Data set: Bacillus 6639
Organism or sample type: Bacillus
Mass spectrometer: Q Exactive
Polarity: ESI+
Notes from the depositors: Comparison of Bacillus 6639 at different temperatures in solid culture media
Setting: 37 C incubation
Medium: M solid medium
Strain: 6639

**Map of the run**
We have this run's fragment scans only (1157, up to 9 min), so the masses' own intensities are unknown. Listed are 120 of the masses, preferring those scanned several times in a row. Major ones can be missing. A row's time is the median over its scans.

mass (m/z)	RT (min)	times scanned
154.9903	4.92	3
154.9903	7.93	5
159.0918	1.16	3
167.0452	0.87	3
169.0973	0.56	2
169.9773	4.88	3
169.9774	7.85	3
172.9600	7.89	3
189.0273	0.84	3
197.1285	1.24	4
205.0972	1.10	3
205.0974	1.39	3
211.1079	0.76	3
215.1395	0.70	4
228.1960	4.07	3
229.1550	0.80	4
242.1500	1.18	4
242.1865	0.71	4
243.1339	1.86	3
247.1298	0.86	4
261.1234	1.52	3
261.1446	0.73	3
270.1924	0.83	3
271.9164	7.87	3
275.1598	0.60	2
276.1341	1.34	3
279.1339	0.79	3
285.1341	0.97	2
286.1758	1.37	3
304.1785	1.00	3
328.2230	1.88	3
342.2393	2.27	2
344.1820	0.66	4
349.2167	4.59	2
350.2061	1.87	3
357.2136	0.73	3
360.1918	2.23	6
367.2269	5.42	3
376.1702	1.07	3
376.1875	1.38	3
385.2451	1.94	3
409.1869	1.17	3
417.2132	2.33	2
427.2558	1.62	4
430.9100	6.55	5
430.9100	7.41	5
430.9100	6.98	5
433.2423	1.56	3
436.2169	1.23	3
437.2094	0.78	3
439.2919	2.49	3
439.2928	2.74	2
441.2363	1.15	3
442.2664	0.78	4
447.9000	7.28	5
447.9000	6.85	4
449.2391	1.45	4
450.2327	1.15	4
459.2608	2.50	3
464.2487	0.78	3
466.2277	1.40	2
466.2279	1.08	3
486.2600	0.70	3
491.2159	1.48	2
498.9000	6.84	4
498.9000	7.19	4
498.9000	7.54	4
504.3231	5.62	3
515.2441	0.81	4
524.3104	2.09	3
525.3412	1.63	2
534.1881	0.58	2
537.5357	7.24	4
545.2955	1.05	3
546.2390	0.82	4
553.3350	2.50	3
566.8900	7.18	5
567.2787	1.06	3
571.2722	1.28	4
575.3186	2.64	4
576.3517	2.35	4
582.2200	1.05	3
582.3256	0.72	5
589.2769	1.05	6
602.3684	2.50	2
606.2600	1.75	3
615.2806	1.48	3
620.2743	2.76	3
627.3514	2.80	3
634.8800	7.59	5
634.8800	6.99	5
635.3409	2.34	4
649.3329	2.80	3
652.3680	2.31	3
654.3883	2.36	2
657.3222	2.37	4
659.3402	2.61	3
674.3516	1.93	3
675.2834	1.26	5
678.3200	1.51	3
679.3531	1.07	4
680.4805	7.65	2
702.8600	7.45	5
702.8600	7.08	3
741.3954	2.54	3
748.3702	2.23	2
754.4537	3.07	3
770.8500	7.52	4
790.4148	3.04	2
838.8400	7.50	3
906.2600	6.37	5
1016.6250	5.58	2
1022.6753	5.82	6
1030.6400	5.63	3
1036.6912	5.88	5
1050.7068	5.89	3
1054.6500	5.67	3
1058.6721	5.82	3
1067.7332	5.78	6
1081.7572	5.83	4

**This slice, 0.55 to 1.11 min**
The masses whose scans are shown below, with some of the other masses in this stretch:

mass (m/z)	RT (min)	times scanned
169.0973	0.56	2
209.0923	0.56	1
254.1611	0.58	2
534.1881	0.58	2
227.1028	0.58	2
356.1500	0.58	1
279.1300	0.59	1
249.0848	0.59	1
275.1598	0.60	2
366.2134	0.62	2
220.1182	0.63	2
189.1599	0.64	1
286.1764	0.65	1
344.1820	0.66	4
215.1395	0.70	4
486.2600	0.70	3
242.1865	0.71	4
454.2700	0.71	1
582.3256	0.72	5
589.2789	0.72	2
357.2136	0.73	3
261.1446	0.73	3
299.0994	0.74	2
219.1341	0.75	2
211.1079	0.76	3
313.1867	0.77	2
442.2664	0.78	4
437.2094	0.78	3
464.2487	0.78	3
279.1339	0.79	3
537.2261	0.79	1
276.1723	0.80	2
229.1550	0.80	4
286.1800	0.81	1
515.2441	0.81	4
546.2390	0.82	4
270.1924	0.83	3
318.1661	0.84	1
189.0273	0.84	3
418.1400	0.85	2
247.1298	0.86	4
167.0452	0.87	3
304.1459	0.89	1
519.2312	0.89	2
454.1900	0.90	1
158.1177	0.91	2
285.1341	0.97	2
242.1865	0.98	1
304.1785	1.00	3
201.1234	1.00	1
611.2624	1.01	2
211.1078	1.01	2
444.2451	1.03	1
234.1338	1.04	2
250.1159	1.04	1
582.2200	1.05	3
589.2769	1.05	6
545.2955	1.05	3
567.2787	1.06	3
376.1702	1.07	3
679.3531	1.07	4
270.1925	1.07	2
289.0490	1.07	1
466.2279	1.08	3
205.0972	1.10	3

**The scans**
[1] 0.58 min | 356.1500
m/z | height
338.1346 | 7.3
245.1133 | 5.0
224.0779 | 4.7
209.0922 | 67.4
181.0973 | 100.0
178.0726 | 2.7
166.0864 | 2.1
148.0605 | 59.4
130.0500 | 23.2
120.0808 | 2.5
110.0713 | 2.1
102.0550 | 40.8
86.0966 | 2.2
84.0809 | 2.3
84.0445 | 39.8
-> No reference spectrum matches. No confident formula. Small ions: 130.0500 C5H8NO3+, 102.0550 C4H8NO2+, 84.0445 C4H6NO+.

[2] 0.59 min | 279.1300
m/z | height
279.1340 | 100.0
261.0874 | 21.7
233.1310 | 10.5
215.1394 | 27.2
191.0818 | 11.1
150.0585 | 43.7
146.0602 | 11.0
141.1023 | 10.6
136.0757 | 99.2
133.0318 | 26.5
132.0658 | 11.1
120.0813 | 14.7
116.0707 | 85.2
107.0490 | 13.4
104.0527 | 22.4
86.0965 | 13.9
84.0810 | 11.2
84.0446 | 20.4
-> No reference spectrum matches. No confident formula. Small ions: 141.1023 C7H13N2O+, 136.0757 C8H10NO+, 132.0658 C5H10NO3+, 116.0707 C5H10NO2+, 107.0490 C7H7O+, 86.0965 C5H12N+, 84.0810 C5H10N+, 84.0446 C4H6NO+.

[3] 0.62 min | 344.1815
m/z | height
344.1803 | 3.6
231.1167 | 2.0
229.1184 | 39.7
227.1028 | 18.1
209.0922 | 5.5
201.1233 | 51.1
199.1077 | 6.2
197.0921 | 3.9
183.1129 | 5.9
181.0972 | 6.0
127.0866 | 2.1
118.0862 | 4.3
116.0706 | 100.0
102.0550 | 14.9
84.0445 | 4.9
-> [M+H]+ of C15H25N3O6; probably Glu-Val-Pro, CC(C)C(NC(=O)C(N)CCC(=O)O)C(=O)N1CCCC1C(=O)O or a near isomer. (p = 0.72). Likely class: Carboxylic acids and derivatives.
Annotated peaks:
m/z 84.0445 C4H6NO+
m/z 102.0550 C4H8NO2+
m/z 116.0706 C5H10NO2+
m/z 118.0862 C5H12NO2+
m/z 181.0972 C9H13N2O2+
m/z 183.1129 C9H15N2O2+
m/z 199.1077 C9H15N2O3+
m/z 201.1233 C9H17N2O3+
m/z 209.0922 C10H13N2O3+
m/z 227.1028 C10H15N2O4+
m/z 229.1184 C10H17N2O4+
m/z 344.1803 C15H26N3O6+ precursor

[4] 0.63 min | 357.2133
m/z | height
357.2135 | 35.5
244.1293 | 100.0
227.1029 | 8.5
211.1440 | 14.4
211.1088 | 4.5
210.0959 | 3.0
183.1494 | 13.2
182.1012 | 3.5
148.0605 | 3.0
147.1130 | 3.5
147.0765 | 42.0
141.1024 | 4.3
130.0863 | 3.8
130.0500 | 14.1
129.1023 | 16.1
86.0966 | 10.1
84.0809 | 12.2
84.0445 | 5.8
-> Tentatively Ile-Pro-Gln, CCC(C)C(N)C(=O)N1CCCC1C(=O)NC(CCC(N)=O)C(=O)O or a related isomer (C16H28N4O5, [M+H]+). (p = 0.52).
Ranked candidates for C16H28N4O5 [M+H]+:
0.38 Ile-Pro-Gln, CCC(C)C(N)C(=O)N1CCCC1C(=O)NC(CCC(N)=O)C(=O)O
0.20 Leu-Pro-Gln, CC(C)CC(N)C(=O)N1CCCC1C(=O)NC(CCC(N)=O)C(=O)O
0.42 something else
Annotated peaks:
m/z 84.0445 C4H6NO+
m/z 84.0809 C5H10N+
m/z 86.0966 C5H12N+
m/z 129.1023 C6H13N2O+
m/z 130.0500 C5H8NO3+
m/z 141.1024 C7H13N2O+
m/z 147.0765 C5H11N2O3+
m/z 183.1494 C10H19N2O+
m/z 211.1088 C10H15N2O3+
m/z 211.1440 C11H19N2O2+
m/z 227.1029 C10H15N2O4+
m/z 244.1293 C10H18N3O4+
m/z 357.2135 C16H29N4O5+ precursor

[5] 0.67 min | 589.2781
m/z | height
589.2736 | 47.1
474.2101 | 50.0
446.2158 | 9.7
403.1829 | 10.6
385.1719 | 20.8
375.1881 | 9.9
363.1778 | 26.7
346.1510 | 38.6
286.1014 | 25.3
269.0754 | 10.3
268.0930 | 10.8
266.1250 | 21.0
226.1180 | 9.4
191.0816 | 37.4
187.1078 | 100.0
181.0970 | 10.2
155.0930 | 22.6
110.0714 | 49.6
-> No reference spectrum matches. No confident formula. Small ions: 155.0930 C6H11N4O+, 110.0714 C5H8N3+.

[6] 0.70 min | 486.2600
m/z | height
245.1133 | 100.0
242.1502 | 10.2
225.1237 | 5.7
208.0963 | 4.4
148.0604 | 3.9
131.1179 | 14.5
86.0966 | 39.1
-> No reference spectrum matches. Tentative formulas, best first: C26H36N3O6+ 0.54. If C26H36N3O6+: peaks explained: 245.1133 C10H17N2O5+, 242.1502 C11H20N3O3+, 225.1237 C11H17N2O3+, 208.0963 C11H14NO3+, 131.1179 C6H15N2O+, 86.0966 C5H12N+.

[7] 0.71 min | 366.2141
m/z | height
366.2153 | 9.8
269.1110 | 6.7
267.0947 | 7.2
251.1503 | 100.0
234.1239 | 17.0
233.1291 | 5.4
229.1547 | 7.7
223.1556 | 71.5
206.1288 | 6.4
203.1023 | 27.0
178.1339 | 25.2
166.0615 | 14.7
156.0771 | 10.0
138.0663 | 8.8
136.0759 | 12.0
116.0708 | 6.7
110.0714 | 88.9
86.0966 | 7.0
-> Likely formula C17H27N5O4 ([M+H]+, ion C17H28N5O4+). (p = 0.98). Likely class: Carboxylic acids and derivatives.
Ranked candidates for C17H27N5O4 [M+H]+:
0.17 CCC(C)C(NC(=O)C(N)Cc1cnc[nH]1)C(=O)N1CCCC1C(=O)O
0.16 CC(C)CC(NC(=O)C(N)Cc1cnc[nH]1)C(=O)N1CCCC1C(=O)O
0.67 something else
Annotated peaks:
m/z 86.0966 C5H12N+
m/z 110.0714 C5H8N3+
m/z 116.0708 C5H10NO2+
m/z 136.0759 C8H10NO+
m/z 138.0663 C6H8N3O+
m/z 156.0771 C6H10N3O2+
m/z 166.0615 C7H8N3O2+
m/z 178.1339 C10H16N3+
m/z 203.1023 C8H15N2O4+
m/z 206.1288 C11H16N3O+
m/z 223.1556 C11H19N4O+
m/z 229.1547 C11H21N2O3+
m/z 233.1291 C13H17N2O2+
m/z 234.1239 C12H16N3O2+
m/z 251.1503 C12H19N4O2+
m/z 366.2153 C17H28N5O4+ precursor

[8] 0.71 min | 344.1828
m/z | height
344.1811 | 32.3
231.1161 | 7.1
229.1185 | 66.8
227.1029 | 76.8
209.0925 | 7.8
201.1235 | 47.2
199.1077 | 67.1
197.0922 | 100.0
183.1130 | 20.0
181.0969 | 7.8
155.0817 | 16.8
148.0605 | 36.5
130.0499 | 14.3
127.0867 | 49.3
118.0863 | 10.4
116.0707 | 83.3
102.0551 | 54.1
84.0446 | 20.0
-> Tentatively Glu-Val-Pro, CC(C)C(NC(=O)C(N)CCC(=O)O)C(=O)N1CCCC1C(=O)O or a related isomer (C15H25N3O6, [M+H]+). (p = 0.65). Likely class: Carboxylic acids and derivatives.
Annotated peaks:
m/z 84.0446 C4H6NO+
m/z 102.0551 C4H8NO2+
m/z 116.0707 C5H10NO2+
m/z 118.0863 C5H12NO2+
m/z 127.0867 C6H11N2O+
m/z 130.0499 C5H8NO3+
m/z 148.0605 C5H10NO4+
m/z 155.0817 C7H11N2O2+
m/z 181.0969 C9H13N2O2+
m/z 183.1130 C9H15N2O2+
m/z 197.0922 C9H13N2O3+
m/z 199.1077 C9H15N2O3+
m/z 201.1235 C9H17N2O3+
m/z 209.0925 C10H13N2O3+
m/z 227.1029 C10H15N2O4+
m/z 229.1185 C10H17N2O4+
m/z 344.1811 C15H26N3O6+ precursor

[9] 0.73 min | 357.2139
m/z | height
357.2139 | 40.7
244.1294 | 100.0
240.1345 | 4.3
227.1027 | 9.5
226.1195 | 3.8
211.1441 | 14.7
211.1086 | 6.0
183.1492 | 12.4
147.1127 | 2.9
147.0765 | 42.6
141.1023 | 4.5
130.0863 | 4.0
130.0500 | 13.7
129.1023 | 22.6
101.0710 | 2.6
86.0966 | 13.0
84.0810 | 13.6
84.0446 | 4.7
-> Tentatively Ile-Pro-Gln, CCC(C)C(N)C(=O)N1CCCC1C(=O)NC(CCC(N)=O)C(=O)O or a related isomer (C16H28N4O5, [M+H]+). (p = 0.52).
Ranked candidates for C16H28N4O5 [M+H]+:
0.38 Ile-Pro-Gln, CCC(C)C(N)C(=O)N1CCCC1C(=O)NC(CCC(N)=O)C(=O)O
0.20 Leu-Pro-Gln, CC(C)CC(N)C(=O)N1CCCC1C(=O)NC(CCC(N)=O)C(=O)O
0.42 something else
Annotated peaks:
m/z 84.0446 C4H6NO+
m/z 84.0810 C5H10N+
m/z 86.0966 C5H12N+
m/z 129.1023 C6H13N2O+
m/z 130.0500 C5H8NO3+
m/z 141.1023 C7H13N2O+
m/z 147.0765 C5H11N2O3+
m/z 183.1492 C10H19N2O+
m/z 211.1086 C10H15N2O3+
m/z 211.1441 C11H19N2O2+
m/z 227.1027 C10H15N2O4+
m/z 240.1345 C11H18N3O3+
m/z 244.1294 C10H18N3O4+
m/z 357.2139 C16H29N4O5+ precursor

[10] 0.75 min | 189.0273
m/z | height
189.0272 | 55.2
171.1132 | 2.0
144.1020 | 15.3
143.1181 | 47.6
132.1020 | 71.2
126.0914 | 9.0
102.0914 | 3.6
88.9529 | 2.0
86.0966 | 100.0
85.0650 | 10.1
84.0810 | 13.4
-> Composition C7H6N2NaO3+; not identified further. Another ion of the same compound would help confirm this. Some main peaks are unassigned, so the spectrum may be mixed.

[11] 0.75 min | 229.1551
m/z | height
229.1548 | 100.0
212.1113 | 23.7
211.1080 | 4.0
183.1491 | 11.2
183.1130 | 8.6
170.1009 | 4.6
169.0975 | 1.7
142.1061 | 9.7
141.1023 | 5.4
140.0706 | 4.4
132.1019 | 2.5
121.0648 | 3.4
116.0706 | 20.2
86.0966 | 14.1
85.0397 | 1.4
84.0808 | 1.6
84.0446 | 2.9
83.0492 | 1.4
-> Composition C11H21N2O3+; not identified further. (p = 1.00). Likely class: Carboxylic acids and derivatives. May be an in-source fragment.
Annotated peaks:
m/z 83.0492 C5H7O+
m/z 84.0446 C4H6NO+
m/z 84.0808 C5H10N+
m/z 85.0397 C3H5N2O+
m/z 86.0966 C5H12N+
m/z 116.0706 C5H10NO2+
m/z 121.0648 C8H9O+
m/z 132.1019 C6H14NO2+ loss of C5H7NO
m/z 140.0706 C7H10NO2+ loss of C4H11NO
m/z 141.1023 C7H13N2O+ loss of C4H8O2
m/z 169.0975 C8H13N2O2+ loss of C3H8O
m/z 183.1130 C9H15N2O2+ loss of C2H6O
m/z 183.1491 C10H19N2O+ loss of CH2O2
m/z 229.1548 C11H21N2O3+ precursor

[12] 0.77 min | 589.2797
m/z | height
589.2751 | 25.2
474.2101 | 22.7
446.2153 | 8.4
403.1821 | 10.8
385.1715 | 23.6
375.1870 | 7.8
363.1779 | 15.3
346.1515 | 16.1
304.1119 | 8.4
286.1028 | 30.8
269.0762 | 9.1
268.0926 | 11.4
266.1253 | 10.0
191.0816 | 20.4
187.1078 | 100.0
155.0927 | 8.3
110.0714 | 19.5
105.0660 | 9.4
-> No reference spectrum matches. No confident formula. Small ions: 155.0927 C6H11N4O+, 110.0714 C5H8N3+, 105.0660 C3H9N2O2+.

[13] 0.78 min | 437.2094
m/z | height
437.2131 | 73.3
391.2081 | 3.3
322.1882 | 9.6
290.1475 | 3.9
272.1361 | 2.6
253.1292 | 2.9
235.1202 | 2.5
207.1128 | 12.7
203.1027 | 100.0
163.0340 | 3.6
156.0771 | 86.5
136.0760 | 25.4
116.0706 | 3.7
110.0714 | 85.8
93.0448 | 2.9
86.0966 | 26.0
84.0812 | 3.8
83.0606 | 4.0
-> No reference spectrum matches. No confident formula. Small ions: 156.0771 C6H10N3O2+, 136.0760 C8H10NO+, 110.0714 C5H8N3+, 86.0966 C5H12N+.

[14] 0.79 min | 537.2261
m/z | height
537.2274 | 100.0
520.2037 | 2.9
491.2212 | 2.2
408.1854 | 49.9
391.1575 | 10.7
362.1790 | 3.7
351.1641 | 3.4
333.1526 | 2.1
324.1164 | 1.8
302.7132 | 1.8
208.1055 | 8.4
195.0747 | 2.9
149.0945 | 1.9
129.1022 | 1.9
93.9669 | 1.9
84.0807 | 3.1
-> Likely formula C21H34N6O9 ([M+Na]+, ion C21H34N6NaO9+). (p = 0.89). Likely class: Carboxylic acids and derivatives.
Annotated peaks:
m/z 84.0807 C5H10N+
m/z 195.0747 C7H12N2NaO3+
m/z 208.1055 C8H15N3NaO2+
m/z 408.1854 C16H27N5NaO6+
m/z 491.2212 C20H32N6NaO7+ loss of CH2O2
m/z 520.2037 C21H31N5NaO9+ loss of NH3
m/z 537.2274 C21H34N6NaO9+ precursor

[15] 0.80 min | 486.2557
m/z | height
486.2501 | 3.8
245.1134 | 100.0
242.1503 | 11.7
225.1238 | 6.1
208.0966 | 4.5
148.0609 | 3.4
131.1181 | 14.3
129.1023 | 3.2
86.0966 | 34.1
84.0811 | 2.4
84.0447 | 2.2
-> Best ion formula, uncertain: C21H36N5O8+. (p = 0.82).
Annotated peaks:
m/z 86.0966 C5H12N+
m/z 131.1181 C6H15N2O+
m/z 208.0966 C11H14NO3+
m/z 225.1238 C11H17N2O3+
m/z 242.1503 C11H20N3O3+
m/z 245.1134 C10H17N2O5+

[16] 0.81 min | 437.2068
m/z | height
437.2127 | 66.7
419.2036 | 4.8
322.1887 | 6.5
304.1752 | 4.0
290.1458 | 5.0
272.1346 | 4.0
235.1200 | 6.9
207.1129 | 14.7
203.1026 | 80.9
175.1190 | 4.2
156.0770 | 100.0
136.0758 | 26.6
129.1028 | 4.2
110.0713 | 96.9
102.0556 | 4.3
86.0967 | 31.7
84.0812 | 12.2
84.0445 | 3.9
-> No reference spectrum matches. No confident formula. Small ions: 156.0770 C6H10N3O2+, 136.0758 C8H10NO+, 110.0713 C5H8N3+, 86.0967 C5H12N+, 84.0812 C5H10N+.

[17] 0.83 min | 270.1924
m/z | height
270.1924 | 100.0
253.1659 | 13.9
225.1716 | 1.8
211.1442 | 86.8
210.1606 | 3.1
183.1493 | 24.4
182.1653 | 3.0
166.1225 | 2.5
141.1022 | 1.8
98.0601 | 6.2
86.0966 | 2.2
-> Tentatively cyclo(L-Leu-Arg), CC(C)CC1NC(=O)C(CCCNC(=N)N)NC1=O or a related isomer (C12H23N5O2, [M+H]+). (p = 0.51). Likely class: Carboxylic acids and derivatives.
Ranked candidates for C12H23N5O2 [M+H]+:
0.36 cyclo(L-Leu-Arg), CC(C)CC1NC(=O)C(CCCNC(=N)N)NC1=O
0.08 CCC(C)C1NC(=O)C(CCCNC(=N)N)NC1=O (in silico)
0.56 something else
Annotated peaks:
m/z 98.0601 C5H8NO+
m/z 183.1493 C10H19N2O+ loss of C2H5N3O
m/z 211.1442 C11H19N2O2+ loss of CH5N3
m/z 253.1659 C12H21N4O2+ loss of NH3
m/z 270.1924 C12H24N5O2+ precursor

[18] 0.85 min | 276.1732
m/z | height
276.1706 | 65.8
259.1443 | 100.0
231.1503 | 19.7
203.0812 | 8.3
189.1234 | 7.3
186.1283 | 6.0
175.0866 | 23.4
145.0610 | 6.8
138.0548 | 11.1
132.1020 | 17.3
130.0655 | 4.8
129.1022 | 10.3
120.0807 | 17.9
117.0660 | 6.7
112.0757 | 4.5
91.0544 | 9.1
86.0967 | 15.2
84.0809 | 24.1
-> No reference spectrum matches. No confident formula. Small ions: 132.1020 C6H14NO2+, 129.1022 C6H13N2O+, 120.0807 C8H10N+, 117.0660 C4H9N2O2+, 91.0544 C7H7+, 86.0967 C5H12N+, 84.0809 C5H10N+.

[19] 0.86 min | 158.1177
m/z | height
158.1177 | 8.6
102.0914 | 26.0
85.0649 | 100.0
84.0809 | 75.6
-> Tentatively N-(4-oxopentyl)propanamide, CCC(=O)NCCCC(C)=O (C8H15NO2, [M+H]+). (p = 0.70).
Ranked candidates for C8H15NO2 [M+H]+:
0.70 N-(4-oxopentyl)propanamide, CCC(=O)NCCCC(C)=O
0.30 something else
Annotated peaks:
m/z 84.0809 C5H10N+ loss of C3H6O2
m/z 85.0649 C5H9O+ loss of C3H7NO
m/z 102.0914 C5H12NO+ loss of C3H4O
m/z 158.1177 C8H16NO2+ precursor

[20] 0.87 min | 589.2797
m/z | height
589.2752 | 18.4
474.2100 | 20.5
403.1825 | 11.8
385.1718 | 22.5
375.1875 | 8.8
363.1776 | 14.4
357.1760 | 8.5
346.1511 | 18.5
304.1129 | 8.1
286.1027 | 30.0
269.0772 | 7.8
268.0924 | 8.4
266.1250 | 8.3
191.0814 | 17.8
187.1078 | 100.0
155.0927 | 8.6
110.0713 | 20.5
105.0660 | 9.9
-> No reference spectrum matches. No confident formula. Small ions: 155.0927 C6H11N4O+, 110.0713 C5H8N3+, 105.0660 C3H9N2O2+.

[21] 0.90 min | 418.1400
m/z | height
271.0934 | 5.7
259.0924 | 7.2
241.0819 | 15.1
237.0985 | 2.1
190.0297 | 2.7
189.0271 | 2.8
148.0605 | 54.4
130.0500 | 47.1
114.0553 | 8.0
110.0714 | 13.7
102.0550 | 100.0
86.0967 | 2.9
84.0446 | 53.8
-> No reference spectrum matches. No confident formula. Small ions: 148.0605 C5H10NO4+, 130.0500 C5H8NO3+, 114.0553 C5H8NO2+, 110.0714 C5H8N3+, 102.0550 C4H8NO2+, 84.0446 C4H6NO+.

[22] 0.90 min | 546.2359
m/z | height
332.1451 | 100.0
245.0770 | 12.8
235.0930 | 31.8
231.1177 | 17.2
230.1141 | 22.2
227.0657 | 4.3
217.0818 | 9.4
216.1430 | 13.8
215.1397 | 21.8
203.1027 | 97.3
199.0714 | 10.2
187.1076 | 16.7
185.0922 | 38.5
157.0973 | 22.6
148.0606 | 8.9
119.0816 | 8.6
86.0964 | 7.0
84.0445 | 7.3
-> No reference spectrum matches. No confident formula. Small ions: 157.0973 C7H13N2O2+, 148.0606 C5H10NO4+, 119.0816 C4H11N2O2+, 86.0964 C5H12N+, 84.0445 C4H6NO+.

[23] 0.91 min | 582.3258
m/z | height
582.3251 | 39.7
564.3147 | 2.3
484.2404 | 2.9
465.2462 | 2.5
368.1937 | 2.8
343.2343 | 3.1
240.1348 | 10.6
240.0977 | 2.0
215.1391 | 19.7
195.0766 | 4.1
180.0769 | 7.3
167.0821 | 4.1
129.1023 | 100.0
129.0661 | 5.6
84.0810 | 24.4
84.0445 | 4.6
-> Likely formula C26H43N7O8 ([M+H]+, ion C26H44N7O8+). (p = 0.88). Likely class: Polypeptides.
Ranked candidates for C26H43N7O8 [M+H]+:
0.19 CC(C)C(NC(=O)C1CCCN1C(=O)C(CCCCN)NC(=O)C(CCC(N)=O)NC(=O)C1CCC(=O)N1)C(=O)O (in silico)
0.81 something else
Annotated peaks:
m/z 84.0445 C4H6NO+
m/z 84.0810 C5H10N+
m/z 129.0661 C5H9N2O2+
m/z 129.1023 C6H13N2O+
m/z 167.0821 C8H11N2O2+
m/z 180.0769 C8H10N3O2+
m/z 195.0766 C9H11N2O3+
m/z 215.1391 C10H19N2O3+
m/z 240.1348 C11H18N3O3+
m/z 582.3251 C26H44N7O8+ precursor

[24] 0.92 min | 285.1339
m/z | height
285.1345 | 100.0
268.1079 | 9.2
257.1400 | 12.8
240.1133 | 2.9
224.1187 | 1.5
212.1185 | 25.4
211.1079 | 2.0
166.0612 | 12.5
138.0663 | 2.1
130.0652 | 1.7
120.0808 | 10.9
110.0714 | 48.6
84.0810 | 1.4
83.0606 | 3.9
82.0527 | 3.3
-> [M+H]+ of C15H16N4O2; probably CYCLO(-HIS-PHE), O=C1NC(Cc2cnc[nH]2)C(=O)NC1Cc1ccccc1 or a near isomer. (p = 0.71). Likely class: Carboxylic acids and derivatives.
Annotated peaks:
m/z 83.0606 C4H7N2+
m/z 110.0714 C5H8N3+
m/z 120.0808 C8H10N+
m/z 138.0663 C6H8N3O+
m/z 166.0612 C7H8N3O2+
m/z 212.1185 C13H14N3+ loss of C2H3NO2
m/z 240.1133 C14H14N3O+ loss of CH3NO
m/z 257.1400 C14H17N4O+ loss of CO
m/z 268.1079 C15H14N3O2+ loss of NH3
m/z 285.1345 C15H17N4O2+ precursor

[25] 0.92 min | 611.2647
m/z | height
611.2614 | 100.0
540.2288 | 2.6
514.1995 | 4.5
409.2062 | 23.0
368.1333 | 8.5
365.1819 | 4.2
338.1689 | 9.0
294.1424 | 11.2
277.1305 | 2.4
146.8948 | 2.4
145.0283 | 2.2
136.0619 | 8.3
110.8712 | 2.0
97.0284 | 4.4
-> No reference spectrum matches. No confident formula. Small ions: 136.0619 C5H6N5+, 97.0284 C5H5O2+.

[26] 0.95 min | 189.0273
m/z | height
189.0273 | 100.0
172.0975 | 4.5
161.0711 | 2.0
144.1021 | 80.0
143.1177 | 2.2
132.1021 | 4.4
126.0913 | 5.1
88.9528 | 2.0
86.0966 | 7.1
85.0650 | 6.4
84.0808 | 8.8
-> Composition C7H6N2NaO3+; not identified further. Another ion of the same compound would help confirm this.

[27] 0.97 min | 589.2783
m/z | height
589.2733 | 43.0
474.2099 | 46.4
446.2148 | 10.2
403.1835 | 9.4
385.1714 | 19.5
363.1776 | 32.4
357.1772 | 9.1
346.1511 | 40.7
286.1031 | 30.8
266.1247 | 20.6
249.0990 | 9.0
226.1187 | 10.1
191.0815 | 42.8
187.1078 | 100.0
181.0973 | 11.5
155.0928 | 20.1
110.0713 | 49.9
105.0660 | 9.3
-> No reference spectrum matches. No confident formula. Small ions: 155.0928 C6H11N4O+, 110.0713 C5H8N3+, 105.0660 C3H9N2O2+.

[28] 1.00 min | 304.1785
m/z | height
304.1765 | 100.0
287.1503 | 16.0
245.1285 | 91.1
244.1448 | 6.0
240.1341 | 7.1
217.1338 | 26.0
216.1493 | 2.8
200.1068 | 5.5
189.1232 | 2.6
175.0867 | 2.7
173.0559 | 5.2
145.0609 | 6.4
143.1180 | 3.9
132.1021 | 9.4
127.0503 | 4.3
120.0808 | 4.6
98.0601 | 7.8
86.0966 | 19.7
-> [M+H]+ of C15H21N5O2; probably N=C(N)NCCCC1NC(=O)C(Cc2ccccc2)NC1=O or a near isomer. (p = 0.72). Likely class: Carboxylic acids and derivatives.
Annotated peaks:
m/z 86.0966 C5H12N+
m/z 98.0601 C5H8NO+
m/z 120.0808 C8H10N+
m/z 127.0503 C5H7N2O2+
m/z 132.1021 C6H14NO2+
m/z 143.1180 C7H15N2O+
m/z 200.1068 C13H14NO+
m/z 217.1338 C13H17N2O+ loss of C2H5N3O
m/z 244.1448 C14H18N3O+ loss of CH4N2O
m/z 245.1285 C14H17N2O2+ loss of CH5N3
m/z 287.1503 C15H19N4O2+ loss of NH3
m/z 304.1765 C15H22N5O2+ precursor

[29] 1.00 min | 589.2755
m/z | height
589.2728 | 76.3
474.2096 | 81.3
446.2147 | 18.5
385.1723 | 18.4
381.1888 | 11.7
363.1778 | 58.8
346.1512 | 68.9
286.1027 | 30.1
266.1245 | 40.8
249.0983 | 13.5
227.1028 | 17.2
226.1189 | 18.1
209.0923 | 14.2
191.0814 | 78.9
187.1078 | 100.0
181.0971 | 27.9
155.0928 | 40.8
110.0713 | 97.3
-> Best ion formula, uncertain: C26H37N8O8+. This scan alone may not settle the call. (p = 0.62).
Annotated peaks:
m/z 110.0713 C5H8N3+
m/z 155.0928 C6H11N4O+
m/z 181.0971 C9H13N2O2+
m/z 187.1078 C8H15N2O3+
m/z 191.0814 C10H11N2O2+
m/z 209.0923 C10H13N2O3+
m/z 226.1189 C10H16N3O3+
m/z 227.1028 C10H15N2O4+
m/z 249.0983 C11H13N4O3+
m/z 286.1027 C11H16N3O6+
m/z 381.1888 C16H25N6O5+
m/z 446.2147 C20H28N7O5+
m/z 474.2096 C21H28N7O6+
m/z 589.2728 C26H37N8O8+ precursor

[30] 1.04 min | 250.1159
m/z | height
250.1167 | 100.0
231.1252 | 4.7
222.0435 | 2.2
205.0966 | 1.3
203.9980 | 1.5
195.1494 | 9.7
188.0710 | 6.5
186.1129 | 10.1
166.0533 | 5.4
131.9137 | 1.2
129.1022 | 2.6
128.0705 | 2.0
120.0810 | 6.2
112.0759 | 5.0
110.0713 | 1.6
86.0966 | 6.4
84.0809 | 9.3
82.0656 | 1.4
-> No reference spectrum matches. No confident formula. Small ions: 129.1022 C6H13N2O+, 128.0705 C6H10NO2+, 120.0810 C8H10N+, 112.0759 C6H10NO+, 110.0713 C5H8N3+, 86.0966 C5H12N+, 84.0809 C5H10N+, 82.0656 C5H8N+.

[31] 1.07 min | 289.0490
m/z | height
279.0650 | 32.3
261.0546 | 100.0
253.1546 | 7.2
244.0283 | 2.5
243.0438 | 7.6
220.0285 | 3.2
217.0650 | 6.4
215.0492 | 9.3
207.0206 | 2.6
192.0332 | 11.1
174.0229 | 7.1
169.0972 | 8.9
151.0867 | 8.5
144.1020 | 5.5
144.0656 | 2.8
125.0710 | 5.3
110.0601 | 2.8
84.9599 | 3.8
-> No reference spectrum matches. No confident formula. Precursor loses CO to 261.0546. Small ions: 169.0972 C8H13N2O2+, 151.0867 C8H11N2O+, 125.0710 C6H9N2O+.

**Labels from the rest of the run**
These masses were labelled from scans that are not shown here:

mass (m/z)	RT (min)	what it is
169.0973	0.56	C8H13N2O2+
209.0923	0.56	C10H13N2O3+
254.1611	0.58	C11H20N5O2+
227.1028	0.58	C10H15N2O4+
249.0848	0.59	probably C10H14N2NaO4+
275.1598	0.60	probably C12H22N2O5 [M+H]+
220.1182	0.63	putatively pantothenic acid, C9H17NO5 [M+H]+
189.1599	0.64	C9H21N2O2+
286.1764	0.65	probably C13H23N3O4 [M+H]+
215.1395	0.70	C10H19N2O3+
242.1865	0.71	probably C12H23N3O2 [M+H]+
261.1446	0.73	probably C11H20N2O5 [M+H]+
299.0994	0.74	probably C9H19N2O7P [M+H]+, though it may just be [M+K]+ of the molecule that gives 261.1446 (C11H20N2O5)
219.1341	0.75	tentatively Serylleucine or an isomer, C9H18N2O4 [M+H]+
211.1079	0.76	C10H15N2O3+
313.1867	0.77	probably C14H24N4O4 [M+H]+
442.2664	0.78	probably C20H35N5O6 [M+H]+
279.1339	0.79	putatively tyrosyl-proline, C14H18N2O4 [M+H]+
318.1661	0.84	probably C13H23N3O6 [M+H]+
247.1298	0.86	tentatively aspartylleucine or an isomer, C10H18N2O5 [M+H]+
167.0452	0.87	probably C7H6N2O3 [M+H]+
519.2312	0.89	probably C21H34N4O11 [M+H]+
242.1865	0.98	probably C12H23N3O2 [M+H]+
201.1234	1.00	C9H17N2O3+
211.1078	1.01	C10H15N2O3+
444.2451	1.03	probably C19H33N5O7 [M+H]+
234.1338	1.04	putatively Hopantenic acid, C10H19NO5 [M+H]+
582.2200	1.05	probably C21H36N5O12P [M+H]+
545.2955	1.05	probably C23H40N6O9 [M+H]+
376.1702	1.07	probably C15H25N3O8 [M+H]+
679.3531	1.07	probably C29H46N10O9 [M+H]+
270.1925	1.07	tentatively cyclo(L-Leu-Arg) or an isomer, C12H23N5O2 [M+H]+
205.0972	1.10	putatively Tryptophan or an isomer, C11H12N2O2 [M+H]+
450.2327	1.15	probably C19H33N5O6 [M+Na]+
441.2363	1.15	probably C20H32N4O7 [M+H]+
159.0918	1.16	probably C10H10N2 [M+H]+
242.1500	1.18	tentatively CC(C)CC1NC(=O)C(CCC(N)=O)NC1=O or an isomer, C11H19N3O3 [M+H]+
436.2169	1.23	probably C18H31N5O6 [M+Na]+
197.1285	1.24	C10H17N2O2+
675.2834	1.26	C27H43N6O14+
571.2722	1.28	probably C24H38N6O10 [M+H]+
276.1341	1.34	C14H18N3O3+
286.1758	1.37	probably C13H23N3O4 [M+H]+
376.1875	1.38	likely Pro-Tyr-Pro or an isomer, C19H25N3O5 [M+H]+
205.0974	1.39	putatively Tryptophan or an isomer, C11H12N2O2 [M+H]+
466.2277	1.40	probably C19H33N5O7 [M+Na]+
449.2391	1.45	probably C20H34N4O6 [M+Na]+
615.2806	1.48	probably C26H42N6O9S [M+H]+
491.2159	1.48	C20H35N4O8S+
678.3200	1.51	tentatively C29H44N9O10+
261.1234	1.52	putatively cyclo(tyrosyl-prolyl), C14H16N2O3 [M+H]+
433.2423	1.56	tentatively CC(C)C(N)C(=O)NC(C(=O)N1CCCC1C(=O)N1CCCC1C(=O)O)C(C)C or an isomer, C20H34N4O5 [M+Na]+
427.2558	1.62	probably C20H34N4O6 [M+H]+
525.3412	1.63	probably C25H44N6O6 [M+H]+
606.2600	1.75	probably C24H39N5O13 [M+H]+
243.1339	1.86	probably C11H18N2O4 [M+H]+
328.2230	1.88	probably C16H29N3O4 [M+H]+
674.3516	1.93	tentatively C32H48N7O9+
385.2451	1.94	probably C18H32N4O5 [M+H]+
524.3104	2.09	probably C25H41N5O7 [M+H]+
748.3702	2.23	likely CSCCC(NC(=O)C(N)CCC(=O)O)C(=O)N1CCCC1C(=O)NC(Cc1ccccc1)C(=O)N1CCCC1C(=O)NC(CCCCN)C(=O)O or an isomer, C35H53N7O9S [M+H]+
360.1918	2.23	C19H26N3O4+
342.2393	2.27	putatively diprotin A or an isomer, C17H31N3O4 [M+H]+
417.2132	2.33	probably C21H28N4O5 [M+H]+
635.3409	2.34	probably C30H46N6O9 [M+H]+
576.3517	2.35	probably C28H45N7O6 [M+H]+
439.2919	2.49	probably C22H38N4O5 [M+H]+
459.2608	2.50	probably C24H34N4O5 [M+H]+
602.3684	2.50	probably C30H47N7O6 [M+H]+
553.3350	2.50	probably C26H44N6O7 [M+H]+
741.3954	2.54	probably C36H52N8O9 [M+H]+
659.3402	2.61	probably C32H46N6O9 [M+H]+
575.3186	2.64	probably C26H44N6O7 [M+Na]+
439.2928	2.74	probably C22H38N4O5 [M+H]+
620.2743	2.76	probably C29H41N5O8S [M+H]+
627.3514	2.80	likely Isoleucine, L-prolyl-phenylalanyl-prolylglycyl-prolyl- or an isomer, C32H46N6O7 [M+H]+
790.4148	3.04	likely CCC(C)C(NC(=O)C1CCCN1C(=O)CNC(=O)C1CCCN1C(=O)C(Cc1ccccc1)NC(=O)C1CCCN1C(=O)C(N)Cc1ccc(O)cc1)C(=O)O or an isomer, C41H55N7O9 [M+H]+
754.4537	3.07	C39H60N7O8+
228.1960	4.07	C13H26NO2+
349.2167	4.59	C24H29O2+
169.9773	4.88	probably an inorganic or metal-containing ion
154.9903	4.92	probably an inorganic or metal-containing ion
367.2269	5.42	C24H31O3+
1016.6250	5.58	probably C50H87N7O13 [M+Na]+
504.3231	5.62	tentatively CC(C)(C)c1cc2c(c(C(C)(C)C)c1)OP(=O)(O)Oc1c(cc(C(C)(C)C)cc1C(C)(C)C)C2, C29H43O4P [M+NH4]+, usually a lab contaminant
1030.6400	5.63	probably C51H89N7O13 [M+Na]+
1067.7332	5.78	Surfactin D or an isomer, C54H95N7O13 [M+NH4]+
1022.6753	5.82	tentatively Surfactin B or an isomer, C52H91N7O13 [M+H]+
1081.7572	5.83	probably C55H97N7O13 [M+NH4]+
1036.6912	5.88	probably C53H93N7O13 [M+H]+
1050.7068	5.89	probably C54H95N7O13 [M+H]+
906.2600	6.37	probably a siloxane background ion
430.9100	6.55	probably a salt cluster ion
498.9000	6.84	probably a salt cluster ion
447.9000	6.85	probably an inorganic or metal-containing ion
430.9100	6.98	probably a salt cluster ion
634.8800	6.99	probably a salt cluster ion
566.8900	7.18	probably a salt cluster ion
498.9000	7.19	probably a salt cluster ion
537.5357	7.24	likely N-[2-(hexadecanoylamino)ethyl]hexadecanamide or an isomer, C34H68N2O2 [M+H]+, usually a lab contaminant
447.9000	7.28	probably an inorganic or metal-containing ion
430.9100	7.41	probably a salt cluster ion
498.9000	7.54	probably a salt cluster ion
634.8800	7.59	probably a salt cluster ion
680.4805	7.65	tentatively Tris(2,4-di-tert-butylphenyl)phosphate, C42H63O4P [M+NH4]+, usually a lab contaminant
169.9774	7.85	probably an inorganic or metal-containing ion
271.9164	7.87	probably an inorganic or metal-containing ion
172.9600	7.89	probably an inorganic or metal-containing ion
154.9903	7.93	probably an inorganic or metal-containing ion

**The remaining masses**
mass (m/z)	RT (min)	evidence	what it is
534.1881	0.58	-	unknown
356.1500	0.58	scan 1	unknown
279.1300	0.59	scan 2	unknown
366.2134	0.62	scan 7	probably C17H27N5O4 [M+H]+
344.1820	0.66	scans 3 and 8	likely Glu-Val-Pro or an isomer, C15H25N3O6 [M+H]+
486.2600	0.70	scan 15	tentatively C21H36N5O8+
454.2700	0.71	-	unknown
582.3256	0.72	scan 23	probably C26H43N7O8 [M+H]+
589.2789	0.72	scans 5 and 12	unknown
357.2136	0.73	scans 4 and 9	tentatively Ile-Pro-Gln or an isomer, C16H28N4O5 [M+H]+
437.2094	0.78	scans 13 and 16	unknown
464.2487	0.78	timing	probably [M+Na]+ of the molecule that gives 442.2664 (C20H35N5O6)
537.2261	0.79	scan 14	probably C21H34N6O9 [M+Na]+
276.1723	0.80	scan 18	unknown
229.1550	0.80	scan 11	C11H21N2O3+
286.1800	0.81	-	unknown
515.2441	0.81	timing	probably [M+H]+ of the molecule that gives 537.2261 (C21H34N6O9)
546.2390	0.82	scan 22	unknown
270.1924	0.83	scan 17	tentatively cyclo(L-Leu-Arg) or an isomer, C12H23N5O2 [M+H]+
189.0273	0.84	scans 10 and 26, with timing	probably [M+Na]+ of the molecule that gives 167.0452 (C7H6N2O3)
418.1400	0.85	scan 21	unknown
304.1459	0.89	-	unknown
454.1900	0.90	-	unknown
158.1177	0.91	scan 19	tentatively N-(4-oxopentyl)propanamide, C8H15NO2 [M+H]+
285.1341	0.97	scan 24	likely CYCLO(-HIS-PHE) or an isomer, C15H16N4O2 [M+H]+
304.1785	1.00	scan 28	likely N=C(N)NCCCC1NC(=O)C(Cc2ccccc2)NC1=O or an isomer, C15H21N5O2 [M+H]+
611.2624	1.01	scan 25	unknown
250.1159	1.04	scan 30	unknown
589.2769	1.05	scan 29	tentatively C26H37N8O8+
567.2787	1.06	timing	probably [M+Na]+ of the molecule that gives 545.2955 (C23H40N6O9)
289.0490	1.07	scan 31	unknown
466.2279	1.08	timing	probably [M+Na]+ of the molecule that gives 444.2451 (C19H33N5O7)
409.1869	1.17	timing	probably [2M+H]+ of the molecule that gives 205.0972 (putatively Tryptophan or an isomer)
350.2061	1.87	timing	probably [M+Na]+ of the molecule that gives 328.2230 (C16H29N3O4)
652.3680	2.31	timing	probably [M+NH4]+ of the molecule that gives 635.3409 (C30H46N6O9)
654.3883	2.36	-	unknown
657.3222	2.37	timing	probably [M+Na]+ of the molecule that gives 635.3409 (C30H46N6O9)
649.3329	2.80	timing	probably [M+Na]+ of the molecule that gives 627.3514 (C32H46N6O7)
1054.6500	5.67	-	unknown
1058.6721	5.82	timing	probably [M+Na]+ of the molecule that gives 1036.6912 (C53H93N7O13)
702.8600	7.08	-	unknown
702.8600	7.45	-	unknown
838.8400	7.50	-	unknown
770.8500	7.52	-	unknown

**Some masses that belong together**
- At 0.78 min, 2 masses probably come from one molecule, C20H35N5O6: 442.2664 [M+H]+ and 464.2487 [M+Na]+.
- At 0.79 min, 2 masses probably come from one molecule, C21H34N6O9: 537.2261 [M+Na]+ and 515.2441 [M+H]+.
- At 0.87 min, 2 masses probably come from one molecule, C7H6N2O3: 167.0452 [M+H]+ and 189.0273 [M+Na]+.
- At 1.03 min, 2 masses probably come from one molecule, C19H33N5O7: 444.2451 [M+H]+ and 466.2279 [M+Na]+.
- At 1.05 min, 2 masses probably come from one molecule, C23H40N6O9: 545.2955 [M+H]+ and 567.2787 [M+Na]+.
- At 1.10 min, 2 masses probably come from one molecule, putatively Tryptophan or an isomer (C11H12N2O2): 205.0972 [M+H]+ and 409.1869 [2M+H]+.
- At 1.88 min, 2 masses probably come from one molecule, C16H29N3O4: 328.2230 [M+H]+ and 350.2061 [M+Na]+.
- At 2.34 min, 3 masses probably come from one molecule, C30H46N6O9: 635.3409 [M+H]+, 657.3222 [M+Na]+ and 652.3680 [M+NH4]+.
- At 2.80 min, 2 masses probably come from one molecule, likely Isoleucine, L-prolyl-phenylalanyl-prolylglycyl-prolyl- or an isomer (C32H46N6O7): 627.3514 [M+H]+ and 649.3329 [M+Na]+.
- At 5.88 min, 2 masses probably come from one molecule, C53H93N7O13: 1036.6912 [M+H]+ and 1058.6721 [M+Na]+.